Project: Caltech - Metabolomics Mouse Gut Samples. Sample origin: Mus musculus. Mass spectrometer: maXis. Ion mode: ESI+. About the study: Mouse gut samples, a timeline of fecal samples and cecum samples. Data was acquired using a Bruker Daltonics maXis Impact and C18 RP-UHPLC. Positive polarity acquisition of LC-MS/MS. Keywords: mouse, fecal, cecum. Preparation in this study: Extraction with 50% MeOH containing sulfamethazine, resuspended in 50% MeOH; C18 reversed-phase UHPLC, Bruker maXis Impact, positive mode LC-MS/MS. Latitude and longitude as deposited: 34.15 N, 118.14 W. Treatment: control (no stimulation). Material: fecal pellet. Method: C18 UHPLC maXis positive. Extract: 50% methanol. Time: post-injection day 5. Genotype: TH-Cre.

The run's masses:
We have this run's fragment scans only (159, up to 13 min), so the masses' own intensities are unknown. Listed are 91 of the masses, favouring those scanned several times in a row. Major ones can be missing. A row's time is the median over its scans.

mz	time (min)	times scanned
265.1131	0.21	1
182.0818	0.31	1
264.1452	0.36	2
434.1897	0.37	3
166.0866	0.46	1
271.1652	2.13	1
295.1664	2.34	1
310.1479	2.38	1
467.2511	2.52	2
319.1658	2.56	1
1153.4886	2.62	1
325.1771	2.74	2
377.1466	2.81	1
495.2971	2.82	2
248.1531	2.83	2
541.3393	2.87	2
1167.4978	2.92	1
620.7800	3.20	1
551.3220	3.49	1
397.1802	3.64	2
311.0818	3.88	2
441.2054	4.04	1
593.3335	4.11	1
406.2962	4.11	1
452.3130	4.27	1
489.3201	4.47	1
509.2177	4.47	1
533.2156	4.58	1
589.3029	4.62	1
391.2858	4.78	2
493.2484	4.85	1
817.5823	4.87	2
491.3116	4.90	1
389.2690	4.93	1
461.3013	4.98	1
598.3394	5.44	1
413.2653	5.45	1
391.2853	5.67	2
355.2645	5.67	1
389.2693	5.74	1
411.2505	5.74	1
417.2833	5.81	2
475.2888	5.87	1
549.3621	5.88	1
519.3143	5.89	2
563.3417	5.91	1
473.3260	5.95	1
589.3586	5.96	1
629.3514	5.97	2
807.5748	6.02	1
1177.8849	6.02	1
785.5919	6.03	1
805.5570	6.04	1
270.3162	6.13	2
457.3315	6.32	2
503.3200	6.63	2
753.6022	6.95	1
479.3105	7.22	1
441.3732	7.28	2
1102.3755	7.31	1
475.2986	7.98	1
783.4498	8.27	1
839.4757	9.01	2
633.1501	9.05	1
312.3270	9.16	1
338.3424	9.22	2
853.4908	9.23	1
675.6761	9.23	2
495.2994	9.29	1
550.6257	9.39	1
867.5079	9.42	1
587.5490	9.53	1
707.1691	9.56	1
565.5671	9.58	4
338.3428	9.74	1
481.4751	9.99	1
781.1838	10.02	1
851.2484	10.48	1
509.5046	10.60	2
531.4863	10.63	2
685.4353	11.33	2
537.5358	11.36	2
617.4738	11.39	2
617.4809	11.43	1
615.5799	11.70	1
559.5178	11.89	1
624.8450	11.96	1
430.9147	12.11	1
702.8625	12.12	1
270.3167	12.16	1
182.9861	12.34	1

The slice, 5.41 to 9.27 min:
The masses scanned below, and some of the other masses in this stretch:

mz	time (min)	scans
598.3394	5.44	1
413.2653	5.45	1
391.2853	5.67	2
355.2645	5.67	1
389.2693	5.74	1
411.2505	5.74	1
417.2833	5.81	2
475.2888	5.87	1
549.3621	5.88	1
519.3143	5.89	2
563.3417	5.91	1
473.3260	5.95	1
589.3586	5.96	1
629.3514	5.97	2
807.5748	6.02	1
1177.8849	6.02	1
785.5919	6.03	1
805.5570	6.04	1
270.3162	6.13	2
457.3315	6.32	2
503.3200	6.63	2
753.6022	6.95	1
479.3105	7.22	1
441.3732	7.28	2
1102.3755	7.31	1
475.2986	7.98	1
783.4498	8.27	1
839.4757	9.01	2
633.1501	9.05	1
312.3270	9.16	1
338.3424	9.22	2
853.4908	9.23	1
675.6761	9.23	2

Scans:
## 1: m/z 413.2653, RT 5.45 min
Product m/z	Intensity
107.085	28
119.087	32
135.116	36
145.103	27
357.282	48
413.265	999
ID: Best ion formula, uncertain: C24H38NaO4+. A better scan would help confirm this.
Candidates for C24H38O4 [M+Na]+, with the chance of each: Apocholic acid, CC(CCC(=O)O)C1CCC2=C3CCC4CC(O)CCC4(C)C3CC(O)C21C 0.23 | something else 0.77
Peak assignments: 413.265 precursor | 119.087 C9H11+ | 107.085 C8H11+

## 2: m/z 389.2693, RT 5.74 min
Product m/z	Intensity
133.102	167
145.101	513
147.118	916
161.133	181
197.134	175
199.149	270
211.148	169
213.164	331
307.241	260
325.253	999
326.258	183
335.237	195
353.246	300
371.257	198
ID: [M+H]+ of C24H36O4; best candidate, uncertain: 3,12-Diketocholanic acid, CC(CCC(=O)O)C1CCC2C3CCC4CC(=O)CCC4(C)C3CC(=O)C12C.
Candidates for C24H36O4 [M+H]+, with the chance of each: 3,12-Diketocholanic acid, CC(CCC(=O)O)C1CCC2C3CCC4CC(=O)CCC4(C)C3CC(=O)C12C 0.69 | 7,12-Dioxo-5beta-cholan-24-oic acid, CC(CCC(=O)O)C1CCC2C3C(=O)CC4CCCCC4(C)C3CC(=O)C12C 0.03 | something else 0.28
Peak assignments: 335.237 C24H31O+ (loss of 3 H2O) | 325.253 C23H33O+ (loss of CH2O2 + H2O) | 213.164 C16H21+ (loss of C8H16O4) | 199.149 C15H19+ (loss of C9H18O4) | 161.133 C12H17+ | 147.118 C11H15+ | 145.101 C11H13+ | 133.102 C10H13+

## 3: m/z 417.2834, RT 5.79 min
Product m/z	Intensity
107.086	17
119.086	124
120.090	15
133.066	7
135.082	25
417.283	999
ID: Best ion formula, uncertain: C20H42NaO7+. Another ion of the same compound would help confirm this.
Peak assignments: 417.283 precursor | 135.082 C9H11O+ | 119.086 C9H11+ | 107.086 C8H11+

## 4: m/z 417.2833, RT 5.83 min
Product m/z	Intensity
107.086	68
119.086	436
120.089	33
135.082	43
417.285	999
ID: Best ion formula, uncertain: C20H42NaO7+. Another ion of the same compound would help confirm this.
Peak assignments: 417.285 precursor | 119.086 C9H11+ | 107.086 C8H11+

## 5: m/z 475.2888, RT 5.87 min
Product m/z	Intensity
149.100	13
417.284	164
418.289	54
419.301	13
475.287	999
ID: C22H44NaO9+; most likely C22H44O9 as [M+Na]+. No structure assigned. A better scan would help confirm this.
Candidates for C22H44O9 [M+Na]+, with the chance of each: CCCCCCCCOCCOCCOCCOCCOCCOCCOCC(=O)O 0.33 | something else 0.67
Peak assignments: 475.287 precursor | 417.284 C20H42NaO7+ (loss of C2H2O2)

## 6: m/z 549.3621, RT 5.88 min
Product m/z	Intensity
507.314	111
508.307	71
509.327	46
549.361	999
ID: Ion formula C26H54NaO10+; adduct and structure open. Another ion of the same compound would help confirm this.

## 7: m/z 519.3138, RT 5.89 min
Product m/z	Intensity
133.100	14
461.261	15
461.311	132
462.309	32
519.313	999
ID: [M+Na]+ of C24H48O10; best candidate, uncertain: CCCCCCCCOCCOCCOCCOCCOCCOCCOCCOCC(=O)O. A better scan would help confirm this.
Candidates for C24H48O10 [M+Na]+, with the chance of each: CCCCCCCCOCCOCCOCCOCCOCCOCCOCCOCC(=O)O 0.52 | something else 0.48

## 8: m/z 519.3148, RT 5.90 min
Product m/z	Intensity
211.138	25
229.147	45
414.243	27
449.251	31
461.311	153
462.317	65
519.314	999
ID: [M+Na]+ of C24H48O10; best candidate, uncertain: CCCCCCCCOCCOCCOCCOCCOCCOCCOCCOCC(=O)O. A better scan would help confirm this.
Candidates for C24H48O10 [M+Na]+, with the chance of each: CCCCCCCCOCCOCCOCCOCCOCCOCCOCCOCC(=O)O 0.54 | something else 0.46

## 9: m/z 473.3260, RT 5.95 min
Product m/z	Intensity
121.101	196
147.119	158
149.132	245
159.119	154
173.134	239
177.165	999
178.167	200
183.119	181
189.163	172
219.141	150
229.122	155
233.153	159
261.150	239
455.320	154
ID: C29H45O5+; most likely C29H44O5 as [M+H]+. No structure assigned. A better scan would help confirm this.
Peak assignments: 261.150 C16H21O3+ | 229.122 C15H17O2+ | 177.165 C13H21+ | 173.134 C13H17+ | 149.132 C11H17+ | 121.101 C9H13+

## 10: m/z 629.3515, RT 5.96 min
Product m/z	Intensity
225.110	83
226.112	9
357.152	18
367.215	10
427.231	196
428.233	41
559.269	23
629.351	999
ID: Best ion formula, uncertain: C30H54NaO12+.
Peak assignments: 629.351 precursor | 427.231 C20H36NaO8+ | 357.152 C15H26NaO8+ | 225.110 C10H18NaO4+

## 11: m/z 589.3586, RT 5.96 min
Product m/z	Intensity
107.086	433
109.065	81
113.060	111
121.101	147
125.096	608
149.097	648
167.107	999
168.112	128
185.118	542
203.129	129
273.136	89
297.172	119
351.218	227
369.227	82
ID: Best ion formula, uncertain: C30H53O11+. The call may need more than this one scan.
Peak assignments: 351.218 C20H31O5+ | 203.129 C10H19O4+ | 185.118 C10H17O3+ | 167.107 C10H15O2+ | 149.097 C10H13O+ | 125.096 C8H13O+ | 121.101 C9H13+ | 113.060 C6H9O2+ | 109.065 C7H9O+ | 107.086 C8H11+

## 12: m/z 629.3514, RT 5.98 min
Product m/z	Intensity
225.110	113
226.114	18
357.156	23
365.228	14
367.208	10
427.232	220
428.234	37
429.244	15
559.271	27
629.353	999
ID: Best ion formula, uncertain: C30H54NaO12+.
Peak assignments: 629.353 precursor | 427.232 C20H36NaO8+ | 357.156 C17H25O8+ | 225.110 C10H18NaO4+

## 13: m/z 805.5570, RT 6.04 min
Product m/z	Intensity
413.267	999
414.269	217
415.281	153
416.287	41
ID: C48H78NaO8+; most likely C48H78O8 as [M+Na]+. No structure assigned. Another ion of the same compound would help confirm this.
Peak assignments: 413.267 C24H38NaO4+

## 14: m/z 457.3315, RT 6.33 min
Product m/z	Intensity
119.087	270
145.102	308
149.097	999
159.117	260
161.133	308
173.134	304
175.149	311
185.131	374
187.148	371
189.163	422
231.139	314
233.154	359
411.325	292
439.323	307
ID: C29H45O4+; most likely C29H44O4 as [M+H]+. No structure assigned.
Candidates for C29H44O4 [M+H]+, with the chance of each: 30-Norhederagenin, C=C1CCC2(C(=O)O)CCC3(C)C(=CCC4C5(C)CCC(O)C(C)(CO)C5CCC43C)C2C1 0.11 | CC(C)=CCCC1=C2C(CC3(C)C2CC(O)C2C4(C)CCC(O)C(C)C4CCC23C)OC1=O 0.04 | something else 0.85
Peak assignments: 439.323 C29H43O3+ (loss of H2O) | 233.154 C15H21O2+ | 231.139 C15H19O2+ | 187.148 C14H19+ | 175.149 C13H19+ | 173.134 C13H17+ | 161.133 C12H17+ | 159.117 C12H15+ | 149.097 C10H13O+ | 145.102 C11H13+ | 119.087 C9H11+

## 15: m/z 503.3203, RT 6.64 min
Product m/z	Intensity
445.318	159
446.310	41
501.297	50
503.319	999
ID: C24H48NaO9+; most likely C24H48O9 as [M+Na]+. No structure assigned.
Candidates for C24H48O9 [M+Na]+, with the chance of each: CCCCCCCCCCOCCOCCOCCOCCOCCOCCOCC(=O)O 0.46 | something else 0.54
Peak assignments: 503.319 precursor | 445.318 C24H45O7+

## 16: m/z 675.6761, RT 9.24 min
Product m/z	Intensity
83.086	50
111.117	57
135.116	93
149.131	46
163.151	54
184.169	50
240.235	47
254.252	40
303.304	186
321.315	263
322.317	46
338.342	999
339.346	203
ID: The ion at 338.342 would be the monomer if this is a proton-bound dimer. Fragments with one fitting formula: 111.117 C8H15+. Tentative formulas, best first: C44H87N2O2+ 0.21.

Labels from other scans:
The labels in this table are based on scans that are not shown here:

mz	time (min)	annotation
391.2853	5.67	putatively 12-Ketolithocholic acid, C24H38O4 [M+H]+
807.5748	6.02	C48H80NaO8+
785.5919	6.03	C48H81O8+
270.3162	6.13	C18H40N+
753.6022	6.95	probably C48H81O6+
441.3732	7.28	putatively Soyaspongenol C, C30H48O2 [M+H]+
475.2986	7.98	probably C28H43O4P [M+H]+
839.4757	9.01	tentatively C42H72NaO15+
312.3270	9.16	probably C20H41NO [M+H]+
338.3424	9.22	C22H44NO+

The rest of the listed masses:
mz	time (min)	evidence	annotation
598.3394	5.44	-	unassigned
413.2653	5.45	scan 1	tentatively C24H38NaO4+
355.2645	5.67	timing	probably [M+H-2H2O]+ of the molecule that gives 391.2853 (putatively 12-Ketolithocholic acid)
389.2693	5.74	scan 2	tentatively 3,12-Diketocholanic acid, C24H36O4 [M+H]+
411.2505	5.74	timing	probably [M+Na]+ of the molecule that gives 389.2693 (tentatively 3,12-Diketocholanic acid)
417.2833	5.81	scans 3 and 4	tentatively C20H42NaO7+
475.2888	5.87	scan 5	probably C22H44O9 [M+Na]+
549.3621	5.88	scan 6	probably C26H54NaO10+
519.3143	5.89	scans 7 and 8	tentatively CCCCCCCCOCCOCCOCCOCCOCCOCCOCCOCC(=O)O, C24H48O10 [M+Na]+, usually a lab contaminant
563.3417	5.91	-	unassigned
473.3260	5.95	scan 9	probably C29H44O5 [M+H]+
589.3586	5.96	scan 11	tentatively C30H53O11+
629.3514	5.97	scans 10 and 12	tentatively C30H54NaO12+
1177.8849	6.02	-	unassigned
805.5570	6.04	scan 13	probably C48H78O8 [M+Na]+
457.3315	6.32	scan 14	probably C29H44O4 [M+H]+
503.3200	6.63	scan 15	probably C24H48O9 [M+Na]+
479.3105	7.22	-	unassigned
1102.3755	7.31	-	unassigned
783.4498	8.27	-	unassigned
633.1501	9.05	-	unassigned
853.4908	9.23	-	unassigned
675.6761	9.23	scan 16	unassigned

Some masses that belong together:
- At 5.67 min, 2 masses probably come from one molecule, putatively 12-Ketolithocholic acid (C24H38O4): 391.2853 [M+H]+ and 355.2645 [M+H-2H2O]+.
- At 5.74 min, 2 masses probably come from one molecule, tentatively 3,12-Diketocholanic acid (C24H36O4): 389.2693 [M+H]+ and 411.2505 [M+Na]+.